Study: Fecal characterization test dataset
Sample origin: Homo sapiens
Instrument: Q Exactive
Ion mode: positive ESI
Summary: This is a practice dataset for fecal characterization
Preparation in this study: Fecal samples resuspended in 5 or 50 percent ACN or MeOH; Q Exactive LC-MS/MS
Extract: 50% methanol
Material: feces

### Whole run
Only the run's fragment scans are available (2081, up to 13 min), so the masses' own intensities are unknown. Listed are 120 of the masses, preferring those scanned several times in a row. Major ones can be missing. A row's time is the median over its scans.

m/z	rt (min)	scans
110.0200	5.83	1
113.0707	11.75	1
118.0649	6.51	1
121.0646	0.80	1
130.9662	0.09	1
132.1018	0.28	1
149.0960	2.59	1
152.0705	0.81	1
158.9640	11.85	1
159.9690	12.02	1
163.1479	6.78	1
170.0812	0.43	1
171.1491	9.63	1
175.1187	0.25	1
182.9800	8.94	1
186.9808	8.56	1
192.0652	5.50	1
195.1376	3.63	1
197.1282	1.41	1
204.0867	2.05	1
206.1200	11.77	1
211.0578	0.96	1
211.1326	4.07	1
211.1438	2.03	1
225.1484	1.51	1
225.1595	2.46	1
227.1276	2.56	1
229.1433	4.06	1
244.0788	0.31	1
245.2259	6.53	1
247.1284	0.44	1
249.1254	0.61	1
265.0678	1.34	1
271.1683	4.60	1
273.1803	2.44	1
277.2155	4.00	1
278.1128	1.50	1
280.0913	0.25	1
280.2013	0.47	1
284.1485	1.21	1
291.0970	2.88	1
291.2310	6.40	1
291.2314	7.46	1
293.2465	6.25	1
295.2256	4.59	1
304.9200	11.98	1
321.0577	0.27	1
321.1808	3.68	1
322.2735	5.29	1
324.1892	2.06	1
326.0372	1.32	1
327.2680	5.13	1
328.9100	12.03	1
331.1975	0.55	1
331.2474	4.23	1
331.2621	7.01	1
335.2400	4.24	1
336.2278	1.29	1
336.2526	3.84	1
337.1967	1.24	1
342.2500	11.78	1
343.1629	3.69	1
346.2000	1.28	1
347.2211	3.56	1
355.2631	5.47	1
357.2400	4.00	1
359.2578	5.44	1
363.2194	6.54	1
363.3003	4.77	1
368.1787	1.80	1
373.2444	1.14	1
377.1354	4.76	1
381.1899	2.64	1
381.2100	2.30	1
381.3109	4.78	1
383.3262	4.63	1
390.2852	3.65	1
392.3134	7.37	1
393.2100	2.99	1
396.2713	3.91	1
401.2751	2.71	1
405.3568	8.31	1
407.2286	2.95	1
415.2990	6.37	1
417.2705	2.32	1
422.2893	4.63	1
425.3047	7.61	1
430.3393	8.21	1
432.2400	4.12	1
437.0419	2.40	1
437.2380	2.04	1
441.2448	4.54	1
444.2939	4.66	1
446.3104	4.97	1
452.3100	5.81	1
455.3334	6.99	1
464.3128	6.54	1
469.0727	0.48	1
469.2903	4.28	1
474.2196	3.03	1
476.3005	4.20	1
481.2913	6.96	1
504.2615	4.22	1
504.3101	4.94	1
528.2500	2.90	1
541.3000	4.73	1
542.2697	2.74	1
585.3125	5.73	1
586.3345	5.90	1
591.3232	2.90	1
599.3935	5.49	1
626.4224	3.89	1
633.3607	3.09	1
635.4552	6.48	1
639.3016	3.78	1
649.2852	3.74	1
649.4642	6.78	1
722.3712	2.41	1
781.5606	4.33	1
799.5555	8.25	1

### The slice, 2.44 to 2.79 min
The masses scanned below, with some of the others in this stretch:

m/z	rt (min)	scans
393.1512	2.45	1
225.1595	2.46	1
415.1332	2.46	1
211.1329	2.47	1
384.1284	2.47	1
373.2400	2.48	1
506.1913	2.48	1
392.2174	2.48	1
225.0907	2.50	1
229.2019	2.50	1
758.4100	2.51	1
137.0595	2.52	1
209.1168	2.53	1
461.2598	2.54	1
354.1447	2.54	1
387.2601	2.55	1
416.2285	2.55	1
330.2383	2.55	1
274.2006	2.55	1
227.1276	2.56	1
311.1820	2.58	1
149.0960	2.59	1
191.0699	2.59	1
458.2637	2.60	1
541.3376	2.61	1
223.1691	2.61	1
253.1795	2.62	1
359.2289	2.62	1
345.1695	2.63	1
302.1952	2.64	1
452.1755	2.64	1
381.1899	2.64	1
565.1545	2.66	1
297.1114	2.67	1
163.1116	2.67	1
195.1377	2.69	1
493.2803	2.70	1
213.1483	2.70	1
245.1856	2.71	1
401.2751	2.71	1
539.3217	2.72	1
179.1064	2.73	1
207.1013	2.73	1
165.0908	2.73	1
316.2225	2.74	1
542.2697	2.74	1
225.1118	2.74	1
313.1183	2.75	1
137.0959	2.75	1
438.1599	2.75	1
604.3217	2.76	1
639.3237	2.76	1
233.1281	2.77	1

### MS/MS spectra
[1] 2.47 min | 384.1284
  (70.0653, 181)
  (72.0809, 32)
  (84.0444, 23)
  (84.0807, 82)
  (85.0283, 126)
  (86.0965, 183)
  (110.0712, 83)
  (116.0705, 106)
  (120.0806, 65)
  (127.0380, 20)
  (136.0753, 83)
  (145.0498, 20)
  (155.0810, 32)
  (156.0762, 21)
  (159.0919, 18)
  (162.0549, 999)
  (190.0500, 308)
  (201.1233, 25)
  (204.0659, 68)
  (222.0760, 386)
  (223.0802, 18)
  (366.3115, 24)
Ion C17H22NO9+, likely [M+H]+ of C17H21NO9; structure open.
Assigned peaks:
70.0653 C4H8N+
84.0807 C5H10N+
85.0283 C4H5O2+
86.0965 C5H12N+
116.0705 C5H10NO2+
120.0806 C8H10N+
136.0753 C8H10NO+
162.0549 C9H8NO2+
190.0500 C10H8NO3+
204.0659 C11H10NO3+
222.0760 C11H12NO4+

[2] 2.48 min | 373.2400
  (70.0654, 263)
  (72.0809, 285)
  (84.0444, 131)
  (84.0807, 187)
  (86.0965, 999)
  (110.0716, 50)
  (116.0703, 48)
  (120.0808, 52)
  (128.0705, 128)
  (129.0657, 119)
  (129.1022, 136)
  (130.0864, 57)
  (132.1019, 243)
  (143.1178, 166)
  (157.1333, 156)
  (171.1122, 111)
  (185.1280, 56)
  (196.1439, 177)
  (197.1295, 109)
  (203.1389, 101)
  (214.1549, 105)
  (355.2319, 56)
Fragments with one fitting formula: 157.1333 C8H17N2O+, 143.1178 C7H15N2O+, 132.1019 C6H14NO2+, 130.0864 C6H12NO2+, 129.1022 C6H13N2O+, 129.0657 C5H9N2O2+, 128.0705 C6H10NO2+, 120.0808 C8H10N+, 86.0965 C5H12N+, 84.0807 C5H10N+, 84.0444 C4H6NO+, 72.0809 C4H10N+, 70.0654 C4H8N+.

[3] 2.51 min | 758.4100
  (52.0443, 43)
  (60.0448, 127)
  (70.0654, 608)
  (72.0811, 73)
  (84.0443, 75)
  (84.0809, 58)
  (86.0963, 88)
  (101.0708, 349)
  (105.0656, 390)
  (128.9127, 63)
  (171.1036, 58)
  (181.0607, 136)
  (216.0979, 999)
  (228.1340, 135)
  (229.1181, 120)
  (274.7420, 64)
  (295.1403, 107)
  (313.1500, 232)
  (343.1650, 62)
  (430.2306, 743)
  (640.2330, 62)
Fragments with one fitting formula: 105.0656 C3H9N2O2+, 101.0708 C4H9N2O+, 86.0963 C5H12N+, 84.0809 C5H10N+, 84.0443 C4H6NO+, 72.0811 C4H10N+, 70.0654 C4H8N+, 60.0448 C2H6NO+.

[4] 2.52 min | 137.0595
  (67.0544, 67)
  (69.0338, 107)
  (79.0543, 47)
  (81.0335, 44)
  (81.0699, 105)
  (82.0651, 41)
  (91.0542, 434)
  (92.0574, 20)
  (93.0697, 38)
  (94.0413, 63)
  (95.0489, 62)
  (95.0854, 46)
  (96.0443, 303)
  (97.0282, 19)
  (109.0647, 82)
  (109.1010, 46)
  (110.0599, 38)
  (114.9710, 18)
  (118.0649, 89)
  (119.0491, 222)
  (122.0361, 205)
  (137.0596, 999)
Composition C8H9O2+; not identified further.
Assigned peaks:
67.0544 C5H7+ (C3H2O2 lost)
69.0338 C4H5O+ (C4H4O lost)
79.0543 C6H7+ (C2H2O2 lost)
81.0335 C5H5O+ (C3H4O lost)
81.0699 C6H9+ (C2O2 lost)
91.0542 C7H7+ (CH2O2 lost)
93.0697 C7H9+ (CO2 lost)
94.0413 C6H6O+•
95.0489 C6H7O+ (C2H2O lost)
97.0282 C5H5O2+ (C3H4 lost)
109.0647 C7H9O+ (CO lost)
119.0491 C8H7O+ (H2O lost)
122.0361 C7H6O2+•
137.0596 precursor

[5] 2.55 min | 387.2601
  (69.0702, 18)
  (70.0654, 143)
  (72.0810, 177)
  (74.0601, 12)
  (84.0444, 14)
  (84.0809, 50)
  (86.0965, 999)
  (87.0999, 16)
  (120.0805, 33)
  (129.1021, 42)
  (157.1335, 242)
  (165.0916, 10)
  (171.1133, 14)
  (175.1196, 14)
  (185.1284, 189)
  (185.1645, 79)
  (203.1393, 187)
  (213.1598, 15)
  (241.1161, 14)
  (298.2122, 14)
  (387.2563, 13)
Ion C18H35N4O5+, likely [M+H]+ of C18H34N4O5; structure open.
Ranked candidates for C18H34N4O5 [M+H]+:
CCC(C)C(N)C(=O)NC(C)C(=O)NC(C)C(=O)NC(C(=O)O)C(C)CC, p=0.09
CCC(C)C(NC(=O)C(NC(=O)C(C)NC(=O)C(C)N)C(C)CC)C(=O)O, p=0.06
CCC(C)C(NC(=O)C(C)NC(=O)C(C)NC(=O)C(N)CC(C)C)C(=O)O (in silico), p=0.03
other, p=0.82
Assigned peaks:
70.0654 C4H8N+
72.0810 C4H10N+
84.0809 C5H10N+
86.0965 C5H12N+
129.1021 C6H13N2O+
157.1335 C8H17N2O+
185.1284 C9H17N2O2+
185.1645 C10H21N2O+
203.1393 C9H19N2O3+
387.2563 precursor

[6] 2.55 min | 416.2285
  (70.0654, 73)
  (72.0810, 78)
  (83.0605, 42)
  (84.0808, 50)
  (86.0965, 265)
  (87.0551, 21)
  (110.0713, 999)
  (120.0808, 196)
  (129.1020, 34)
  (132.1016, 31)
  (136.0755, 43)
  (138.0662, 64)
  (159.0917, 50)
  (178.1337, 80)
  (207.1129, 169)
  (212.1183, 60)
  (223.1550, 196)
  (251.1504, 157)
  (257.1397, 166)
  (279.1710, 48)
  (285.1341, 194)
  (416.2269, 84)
[M+H]+ of C21H29N5O4; a weak lead is CC(C)CC(NC(=O)C(N)Cc1cnc[nH]1)C(=O)NC(Cc1ccccc1)C(=O)O or something close to it.
Assigned peaks:
70.0654 C4H8N+
72.0810 C4H10N+
83.0605 C4H7N2+
84.0808 C5H10N+
86.0965 C5H12N+
110.0713 C5H8N3+
120.0808 C8H10N+
136.0755 C8H10NO+
138.0662 C6H8N3O+
159.0917 C10H11N2+
178.1337 C10H16N3+
207.1129 C11H15N2O2+
212.1183 C13H14N3+
223.1550 C11H19N4O+
251.1504 C12H19N4O2+
257.1397 C14H17N4O+
279.1710 C15H23N2O3+
285.1341 C15H17N4O2+
416.2269 precursor

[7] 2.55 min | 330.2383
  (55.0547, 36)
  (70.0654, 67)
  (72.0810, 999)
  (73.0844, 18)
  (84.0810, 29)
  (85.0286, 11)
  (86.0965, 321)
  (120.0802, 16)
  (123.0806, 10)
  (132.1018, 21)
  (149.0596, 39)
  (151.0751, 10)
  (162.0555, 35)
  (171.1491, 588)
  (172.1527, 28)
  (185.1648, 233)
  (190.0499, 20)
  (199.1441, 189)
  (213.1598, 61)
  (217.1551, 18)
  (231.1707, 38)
Ion C16H32N3O4+, likely [M+H]+ of C16H31N3O4; structure open.
Ranked candidates for C16H31N3O4 [M+H]+:
Val-Val-Leu, CC(C)CC(NC(=O)C(NC(=O)C(N)C(C)C)C(C)C)C(=O)O, p=0.29
Val-Val-Ile, CCC(C)C(NC(=O)C(NC(=O)C(N)C(C)C)C(C)C)C(=O)O, p=0.18
other, p=0.53
Assigned peaks:
70.0654 C4H8N+
72.0810 C4H10N+
86.0965 C5H12N+
171.1491 C9H19N2O+
185.1648 C10H21N2O+
199.1441 C10H19N2O2+
213.1598 C11H21N2O2+

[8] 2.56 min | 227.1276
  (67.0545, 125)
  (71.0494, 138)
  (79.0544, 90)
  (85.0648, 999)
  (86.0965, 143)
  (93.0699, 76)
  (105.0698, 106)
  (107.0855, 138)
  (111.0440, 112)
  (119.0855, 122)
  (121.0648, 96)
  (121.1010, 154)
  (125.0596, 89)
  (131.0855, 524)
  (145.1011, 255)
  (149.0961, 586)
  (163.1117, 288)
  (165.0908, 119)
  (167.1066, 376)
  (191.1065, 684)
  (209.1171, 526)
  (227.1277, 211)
Losses from the precursor: H2O to 209.1171, 2 H2O to 191.1065, C2H4O2 to 167.1066, CH2O2 + H2O to 163.1117. Fragments with one fitting formula: 163.1117 C11H15O+, 149.0961 C10H13O+, 125.0596 C7H9O2+, 121.1010 C9H13+, 121.0648 C8H9O+, 119.0855 C9H11+, 111.0440 C6H7O2+, 107.0855 C8H11+, 105.0698 C8H9+, 93.0699 C7H9+, 86.0965 C5H12N+, 85.0648 C5H9O+, 79.0544 C6H7+, 71.0494 C4H7O+, 67.0545 C5H7+.

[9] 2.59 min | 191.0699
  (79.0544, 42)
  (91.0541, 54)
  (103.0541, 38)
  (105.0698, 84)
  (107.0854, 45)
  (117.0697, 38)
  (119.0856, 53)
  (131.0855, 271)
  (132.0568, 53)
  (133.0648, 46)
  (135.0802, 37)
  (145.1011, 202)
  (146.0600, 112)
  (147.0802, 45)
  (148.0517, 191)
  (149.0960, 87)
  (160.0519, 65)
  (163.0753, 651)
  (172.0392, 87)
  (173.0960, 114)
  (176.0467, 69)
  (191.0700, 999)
[M+H-H2O]+ of C11H12O4; a weak lead is 3,4-Dimethoxycinnamic acid, COc1ccc(C=CC(=O)O)cc1OC or something close to it.
Ranked candidates for C11H12O4 [M+H-H2O]+:
3,4-Dimethoxycinnamic acid, COc1ccc(C=CC(=O)O)cc1OC, p=0.44
3,5-Dimethoxycinnamic acid, COc1cc(C=CC(=O)O)cc(OC)c1, p=0.03
other, p=0.53
Assigned peaks:
79.0544 C6H7+
91.0541 C7H7+
103.0541 C8H7+ (C3H4O3 lost)
105.0698 C8H9+ (C3H2O3 lost)
107.0854 C8H11+ (C3O3 lost)
117.0697 C9H9+ (C2H2O3 lost)
119.0856 C9H11+ (C2O3 lost)
133.0648 C9H9O+ (C2H2O2 lost)
135.0802 C9H11O+ (C2O2 lost)
147.0802 C10H11O+ (CO2 lost)
148.0517 C9H8O2+•
160.0519 C10H8O2+•
163.0753 C10H11O2+ (CO lost)
176.0467 C10H8O3+•
191.0700 precursor

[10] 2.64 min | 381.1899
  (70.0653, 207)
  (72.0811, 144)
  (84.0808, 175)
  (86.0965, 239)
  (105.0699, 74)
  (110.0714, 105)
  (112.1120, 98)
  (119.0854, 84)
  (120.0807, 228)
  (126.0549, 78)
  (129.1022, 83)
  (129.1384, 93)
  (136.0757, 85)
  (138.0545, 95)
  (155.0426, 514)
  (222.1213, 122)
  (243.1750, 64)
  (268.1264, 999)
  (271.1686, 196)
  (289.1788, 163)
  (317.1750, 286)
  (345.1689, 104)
Losses from the precursor: 2 H2O to 345.1689, CH2O2 + H2O to 317.1750. Fragments with one fitting formula: 136.0757 C8H10NO+, 129.1384 C7H17N2+, 129.1022 C6H13N2O+, 126.0549 C6H8NO2+, 120.0807 C8H10N+, 119.0854 C9H11+, 112.1120 C7H14N+, 110.0714 C5H8N3+, 105.0699 C8H9+, 86.0965 C5H12N+, 84.0808 C5H10N+, 72.0811 C4H10N+, 70.0653 C4H8N+.

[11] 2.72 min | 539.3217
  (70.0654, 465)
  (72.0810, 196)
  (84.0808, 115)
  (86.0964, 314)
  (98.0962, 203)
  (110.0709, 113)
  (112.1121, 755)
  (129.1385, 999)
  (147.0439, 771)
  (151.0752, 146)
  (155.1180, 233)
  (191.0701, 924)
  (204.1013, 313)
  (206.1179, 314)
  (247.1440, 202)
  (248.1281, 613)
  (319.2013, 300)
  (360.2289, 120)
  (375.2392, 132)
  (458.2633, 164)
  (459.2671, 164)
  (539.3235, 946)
Ion C30H43N4O5+, likely [M+H]+ of C30H42N4O5; structure open.
Ranked candidates for C30H42N4O5 [M+H]+:
COc1ccc(C=CC(=O)N2CCCCNCCCNC(c3ccc(O)cc3)CC(=O)NCCC2)cc1OC (in silico), p=0.11
other, p=0.89
Assigned peaks:
70.0654 C4H8N+
72.0810 C4H10N+
84.0808 C5H10N+
86.0964 C5H12N+
98.0962 C6H12N+
110.0709 C5H8N3+
112.1121 C7H14N+
129.1385 C7H17N2+
147.0439 C9H7O2+
151.0752 C9H11O2+
155.1180 C8H15N2O+
191.0701 C11H11O3+
204.1013 C12H14NO2+
206.1179 C12H16NO2+
247.1440 C14H19N2O2+
248.1281 C14H18NO3+
319.2013 C18H27N2O3+
360.2289 C20H30N3O3+
375.2392 C20H31N4O3+
458.2633 C25H36N3O5+ (C5H7N lost)
539.3235 precursor

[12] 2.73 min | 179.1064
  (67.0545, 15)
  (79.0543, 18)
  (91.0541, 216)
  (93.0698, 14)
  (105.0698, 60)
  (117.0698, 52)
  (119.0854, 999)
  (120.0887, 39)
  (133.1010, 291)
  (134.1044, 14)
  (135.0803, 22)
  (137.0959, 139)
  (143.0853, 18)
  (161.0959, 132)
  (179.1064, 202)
Level 3: related to the [M+H-H2O]+ ion of 3-hydroxy-4,6-nonadienoic acid, CCC=CC=CC(O)CC(=O)O, with +C2H2 (+26.0157 Da). That gives C11H15O2+. Likely change: C2H2 more (two carbons and a double bond). The link is tentative.
Assigned peaks:
67.0545 C5H7+
79.0543 C6H7+
91.0541 C7H7+ (C4H8O2 lost)
93.0698 C7H9+ (C4H6O2 lost)
105.0698 C8H9+ (C3H6O2 lost)
117.0698 C9H9+ (C2H6O2 lost)
119.0854 C9H11+ (C2H4O2 lost)
133.1010 C10H13+ (CH2O2 lost)
135.0803 C9H11O+ (C2H4O lost)
137.0959 C9H13O+ (C2H2O lost)
143.0853 C11H11+ (2 H2O lost)
161.0959 C11H13O+ (H2O lost)
179.1064 precursor

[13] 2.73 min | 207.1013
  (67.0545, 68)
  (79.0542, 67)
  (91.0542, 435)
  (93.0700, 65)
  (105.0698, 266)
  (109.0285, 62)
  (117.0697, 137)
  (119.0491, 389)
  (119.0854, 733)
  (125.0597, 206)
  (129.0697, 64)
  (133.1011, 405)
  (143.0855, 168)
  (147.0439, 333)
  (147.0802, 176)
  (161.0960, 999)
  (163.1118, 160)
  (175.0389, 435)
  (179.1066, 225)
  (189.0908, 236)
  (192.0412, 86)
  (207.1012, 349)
Composition C12H15O3+; not identified further.
Assigned peaks:
67.0545 C5H7+
79.0542 C6H7+
91.0542 C7H7+
93.0700 C7H9+
105.0698 C8H9+
109.0285 C6H5O2+ (C6H10O lost)
117.0697 C9H9+ (C3H6O3 lost)
119.0491 C8H7O+ (C4H8O2 lost)
119.0854 C9H11+ (C3H4O3 lost)
125.0597 C7H9O2+ (C5H6O lost)
129.0697 C10H9+ (C2H6O3 lost)
133.1011 C10H13+ (C2H2O3 lost)
143.0855 C11H11+ (CH2O2 + H2O lost)
147.0439 C9H7O2+ (C3H8O lost)
147.0802 C10H11O+ (C2H4O2 lost)
161.0960 C11H13O+ (CH2O2 lost)
163.1118 C11H15O+ (CO2 lost)
179.1066 C11H15O2+ (CO lost)
189.0908 C12H13O2+ (H2O lost)
207.1012 precursor

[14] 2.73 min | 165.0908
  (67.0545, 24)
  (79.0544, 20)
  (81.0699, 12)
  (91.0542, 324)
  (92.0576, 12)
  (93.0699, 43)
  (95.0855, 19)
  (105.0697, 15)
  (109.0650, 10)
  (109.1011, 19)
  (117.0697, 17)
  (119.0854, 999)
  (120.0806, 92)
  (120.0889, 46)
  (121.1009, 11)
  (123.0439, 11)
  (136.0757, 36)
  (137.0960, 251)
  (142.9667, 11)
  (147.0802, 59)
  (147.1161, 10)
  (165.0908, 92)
Composition C10H13O2+; not identified further.
Assigned peaks:
91.0542 C7H7+ (C3H6O2 lost)
93.0699 C7H9+ (C3H4O2 lost)
119.0854 C9H11+ (CH2O2 lost)
137.0960 C9H13O+ (CO lost)
147.0802 C10H11O+ (H2O lost)
165.0908 precursor

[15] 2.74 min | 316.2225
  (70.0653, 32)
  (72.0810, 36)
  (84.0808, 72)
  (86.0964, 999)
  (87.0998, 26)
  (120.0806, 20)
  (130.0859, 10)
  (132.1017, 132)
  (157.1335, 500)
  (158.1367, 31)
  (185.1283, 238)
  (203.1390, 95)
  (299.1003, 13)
Ion C15H30N3O4+, likely [M+H]+ of C15H29N3O4; structure open.
Ranked candidates for C15H29N3O4 [M+H]+:
Leu-Ala-Leu, CC(C)CC(N)C(=O)NC(C)C(=O)NC(CC(C)C)C(=O)O, p=0.13
other, p=0.87
Assigned peaks:
84.0808 C5H10N+
86.0964 C5H12N+
132.1017 C6H14NO2+
157.1335 C8H17N2O+
185.1283 C9H17N2O2+
203.1390 C9H19N2O3+

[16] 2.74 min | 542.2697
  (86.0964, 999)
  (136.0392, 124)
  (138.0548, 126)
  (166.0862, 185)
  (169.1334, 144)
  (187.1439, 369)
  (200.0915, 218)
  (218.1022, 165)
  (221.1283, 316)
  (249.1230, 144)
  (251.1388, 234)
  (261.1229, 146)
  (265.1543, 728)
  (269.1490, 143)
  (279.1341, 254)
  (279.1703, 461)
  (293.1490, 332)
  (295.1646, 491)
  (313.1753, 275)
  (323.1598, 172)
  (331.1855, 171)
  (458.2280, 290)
Ion C25H40N3O10+, likely [M+H]+ of C25H39N3O10; structure open.
Ranked candidates for C25H39N3O10 [M+H]+:
CC(C)CC(NC(=O)C(NCC(=O)C(O)C(O)C(O)CO)C(C)O)C(=O)NC(Cc1ccccc1)C(=O)O (in silico), p=0.16
CCC(C)C(NC(=O)C(NCC(=O)C(O)C(O)C(O)CO)C(C)O)C(=O)NC(Cc1ccccc1)C(=O)O (in silico), p=0.03
other, p=0.81
Assigned peaks:
86.0964 C5H12N+
136.0392 C7H6NO2+
138.0548 C7H8NO2+
166.0862 C9H12NO2+
169.1334 C9H17N2O+
187.1439 C9H19N2O2+
200.0915 C9H14NO4+
218.1022 C9H16NO5+
221.1283 C12H17N2O2+
249.1230 C13H17N2O3+
251.1388 C13H19N2O3+
261.1229 C14H17N2O3+
265.1543 C14H21N2O3+
269.1490 C13H21N2O4+
279.1341 C14H19N2O4+
279.1703 C15H23N2O3+
293.1490 C15H21N2O4+
295.1646 C15H23N2O4+
313.1753 C15H25N2O5+
323.1598 C16H23N2O5+
331.1855 C15H27N2O6+
458.2280 C24H32N3O6+

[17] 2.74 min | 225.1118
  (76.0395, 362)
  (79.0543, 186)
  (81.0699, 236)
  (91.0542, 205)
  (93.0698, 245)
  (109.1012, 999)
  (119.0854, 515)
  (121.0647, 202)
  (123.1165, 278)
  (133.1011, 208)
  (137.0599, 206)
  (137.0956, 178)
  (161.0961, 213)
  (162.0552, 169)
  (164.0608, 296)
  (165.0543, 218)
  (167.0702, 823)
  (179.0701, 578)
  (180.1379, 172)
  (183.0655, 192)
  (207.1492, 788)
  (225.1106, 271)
Composition C12H17O4+; not identified further.
Assigned peaks:
79.0543 C6H7+
81.0699 C6H9+
91.0542 C7H7+
93.0698 C7H9+
109.1012 C8H13+
119.0854 C9H11+
121.0647 C8H9O+
123.1165 C9H15+
133.1011 C10H13+ (C2H4O4 lost)
137.0599 C8H9O2+ (C4H8O2 lost)
137.0956 C9H13O+ (C3H4O3 lost)
161.0961 C11H13O+ (CH2O2 + H2O lost)
165.0543 C9H9O3+ (C3H8O lost)
167.0702 C9H11O3+ (C3H6O lost)
179.0701 C10H11O3+ (C2H6O lost)
183.0655 C9H11O4+ (C3H6 lost)
225.1106 precursor

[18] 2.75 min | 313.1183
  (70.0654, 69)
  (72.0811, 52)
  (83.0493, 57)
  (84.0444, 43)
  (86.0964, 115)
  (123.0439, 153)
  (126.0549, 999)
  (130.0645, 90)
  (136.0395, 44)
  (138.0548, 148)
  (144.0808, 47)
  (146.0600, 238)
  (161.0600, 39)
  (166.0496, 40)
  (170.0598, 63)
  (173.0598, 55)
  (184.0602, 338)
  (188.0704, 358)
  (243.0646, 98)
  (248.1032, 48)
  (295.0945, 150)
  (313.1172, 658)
Ion C17H17N2O4+, likely [M+H]+ of C17H16N2O4; structure open.
Ranked candidates for C17H16N2O4 [M+H]+:
Calipyridone C, Cc1cc(O)cc(=O)n1C(Cc1c[nH]c2ccccc12)C(=O)O, p=0.50
2-(2,6-dihydroxyanilino)-3-(1H-indol-3-yl)propanoic acid, O=C(O)C(Cc1c[nH]c2ccccc12)Nc1c(O)cccc1O, p=0.03
other, p=0.47
Assigned peaks:
70.0654 C4H8N+
72.0811 C4H10N+
83.0493 C5H7O+
84.0444 C4H6NO+
123.0439 C7H7O2+
126.0549 C6H8NO2+
130.0645 C9H8N+
136.0395 C7H6NO2+
138.0548 C7H8NO2+
144.0808 C10H10N+
146.0600 C9H8NO+
170.0598 C11H8NO+
173.0598 C11H9O2+
184.0602 C8H10NO4+
188.0704 C11H10NO2+
243.0646 C14H11O4+ (C3H6N2 lost)
313.1172 precursor

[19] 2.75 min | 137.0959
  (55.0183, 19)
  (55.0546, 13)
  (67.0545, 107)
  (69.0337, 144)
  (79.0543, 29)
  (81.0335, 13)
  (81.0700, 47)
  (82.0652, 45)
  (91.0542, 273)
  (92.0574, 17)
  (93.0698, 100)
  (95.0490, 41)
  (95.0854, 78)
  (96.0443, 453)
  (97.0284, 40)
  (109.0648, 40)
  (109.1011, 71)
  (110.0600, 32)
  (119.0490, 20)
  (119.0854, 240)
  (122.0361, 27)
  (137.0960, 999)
Composition C9H13O+; not identified further.
Assigned peaks:
55.0183 C3H3O+ (C6H10 lost)
67.0545 C5H7+ (C4H6O lost)
69.0337 C4H5O+ (C5H8 lost)
79.0543 C6H7+ (C3H6O lost)
81.0700 C6H9+ (C3H4O lost)
91.0542 C7H7+ (C2H6O lost)
93.0698 C7H9+ (C2H4O lost)
95.0490 C6H7O+ (C3H6 lost)
95.0854 C7H11+ (C2H2O lost)
109.0648 C7H9O+ (C2H4 lost)
109.1011 C8H13+ (CO lost)
119.0854 C9H11+ (H2O lost)
137.0960 precursor

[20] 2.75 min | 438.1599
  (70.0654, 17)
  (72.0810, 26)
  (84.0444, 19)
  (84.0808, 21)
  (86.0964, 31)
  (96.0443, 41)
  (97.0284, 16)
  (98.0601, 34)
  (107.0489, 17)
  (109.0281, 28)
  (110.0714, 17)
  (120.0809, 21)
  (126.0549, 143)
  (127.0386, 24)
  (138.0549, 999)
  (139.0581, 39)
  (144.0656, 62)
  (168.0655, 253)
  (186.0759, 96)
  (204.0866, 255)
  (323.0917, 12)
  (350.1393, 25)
Composition C17H28NO12+; not identified further. Likely class: Organooxygen compounds.
Assigned peaks:
96.0443 C5H6NO+
126.0549 C6H8NO2+
138.0549 C7H8NO2+
144.0656 C6H10NO3+
168.0655 C8H10NO3+
186.0759 C8H12NO4+
204.0866 C8H14NO5+

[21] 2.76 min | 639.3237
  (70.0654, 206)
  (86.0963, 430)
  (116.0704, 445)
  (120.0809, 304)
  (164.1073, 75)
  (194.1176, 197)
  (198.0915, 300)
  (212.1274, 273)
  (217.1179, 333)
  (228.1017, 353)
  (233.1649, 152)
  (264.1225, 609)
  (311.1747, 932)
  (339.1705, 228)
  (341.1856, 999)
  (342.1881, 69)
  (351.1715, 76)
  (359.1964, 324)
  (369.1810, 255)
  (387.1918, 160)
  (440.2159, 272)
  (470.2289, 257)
Ion C30H47N4O11+, likely [M+H]+ of C30H46N4O11; structure open.
Ranked candidates for C30H46N4O11 [M+H]+:
CC(C)CC(NC(=O)C(Cc1ccccc1)NCC(=O)C(O)C(O)C(O)CO)C(=O)NC(C(=O)N1CCCC1C(=O)O)C(C)O (in silico), p=0.11
other, p=0.89
Assigned peaks:
70.0654 C4H8N+
86.0963 C5H12N+
116.0704 C5H10NO2+
120.0809 C8H10N+
164.1073 C10H14NO+
194.1176 C11H16NO2+
198.0915 C13H12NO+
212.1274 C11H18NO3+
217.1179 C9H17N2O4+
228.1017 C14H14NO2+
233.1649 C14H21N2O+
264.1225 C14H18NO4+
311.1747 C19H23N2O2+
339.1705 C20H23N2O3+
341.1856 C20H25N2O3+
351.1715 C21H23N2O3+
359.1964 C20H27N2O4+
369.1810 C21H25N2O4+
387.1918 C21H27N2O5+
440.2159 C21H32N2O8+•
470.2289 C27H34O7+•

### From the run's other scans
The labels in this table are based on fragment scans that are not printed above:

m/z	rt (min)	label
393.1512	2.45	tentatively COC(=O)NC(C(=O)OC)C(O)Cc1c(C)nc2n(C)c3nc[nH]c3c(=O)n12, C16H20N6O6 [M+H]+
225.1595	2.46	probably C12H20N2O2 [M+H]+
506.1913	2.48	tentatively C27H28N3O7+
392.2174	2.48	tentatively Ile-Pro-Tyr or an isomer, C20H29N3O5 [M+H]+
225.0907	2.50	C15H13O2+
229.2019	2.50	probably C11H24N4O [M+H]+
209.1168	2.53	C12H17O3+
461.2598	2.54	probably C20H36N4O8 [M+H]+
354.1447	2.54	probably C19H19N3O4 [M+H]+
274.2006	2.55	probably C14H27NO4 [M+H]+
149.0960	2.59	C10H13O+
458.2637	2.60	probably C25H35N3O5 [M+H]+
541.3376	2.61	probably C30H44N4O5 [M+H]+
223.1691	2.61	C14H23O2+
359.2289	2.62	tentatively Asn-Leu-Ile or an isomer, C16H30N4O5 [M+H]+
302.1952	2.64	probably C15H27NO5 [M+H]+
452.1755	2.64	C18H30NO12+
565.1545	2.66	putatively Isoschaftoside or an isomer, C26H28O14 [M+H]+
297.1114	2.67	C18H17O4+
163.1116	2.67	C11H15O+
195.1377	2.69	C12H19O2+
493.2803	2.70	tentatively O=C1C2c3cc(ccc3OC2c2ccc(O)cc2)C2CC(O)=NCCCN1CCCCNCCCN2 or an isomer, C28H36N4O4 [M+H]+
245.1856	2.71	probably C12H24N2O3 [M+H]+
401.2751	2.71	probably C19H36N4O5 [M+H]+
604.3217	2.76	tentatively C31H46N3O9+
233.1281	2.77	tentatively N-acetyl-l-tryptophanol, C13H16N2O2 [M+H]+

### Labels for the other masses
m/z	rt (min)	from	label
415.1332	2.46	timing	probably [M+Na]+ of the molecule that gives 393.1512 (C16H20N6O6)
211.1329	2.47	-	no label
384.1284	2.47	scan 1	probably C17H21NO9 [M+H]+
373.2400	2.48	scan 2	no label
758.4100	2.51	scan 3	no label
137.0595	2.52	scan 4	C8H9O2+
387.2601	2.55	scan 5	probably C18H34N4O5 [M+H]+
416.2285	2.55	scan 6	tentatively CC(C)CC(NC(=O)C(N)Cc1cnc[nH]1)C(=O)NC(Cc1ccccc1)C(=O)O or an isomer, C21H29N5O4 [M+H]+
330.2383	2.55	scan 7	probably C16H31N3O4 [M+H]+
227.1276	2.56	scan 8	no label
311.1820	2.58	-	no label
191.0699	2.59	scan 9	tentatively 3,4-Dimethoxycinnamic acid or an isomer, C11H12O4 [M+H-H2O]+
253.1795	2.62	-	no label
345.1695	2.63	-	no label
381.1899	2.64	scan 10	no label
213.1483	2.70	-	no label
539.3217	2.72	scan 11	probably C30H42N4O5 [M+H]+
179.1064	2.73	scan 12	C11H15O2+
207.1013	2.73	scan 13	C12H15O3+
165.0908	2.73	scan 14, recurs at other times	C10H13O2+ (perhaps background, or a peak's tail)
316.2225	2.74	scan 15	probably C15H29N3O4 [M+H]+
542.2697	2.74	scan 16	probably C25H39N3O10 [M+H]+
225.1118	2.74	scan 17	C12H17O4+
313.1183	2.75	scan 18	probably C17H16N2O4 [M+H]+
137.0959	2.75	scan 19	C9H13O+
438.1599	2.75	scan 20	C17H28NO12+
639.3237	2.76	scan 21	probably C30H46N4O11 [M+H]+

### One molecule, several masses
- At 2.45 min, 2 masses probably come from one molecule, tentatively COC(=O)NC(C(=O)OC)C(O)Cc1c(C)nc2n(C)c3nc[nH]c3c(=O)n12 (C16H20N6O6): 393.1512 [M+H]+ and 415.1332 [M+Na]+.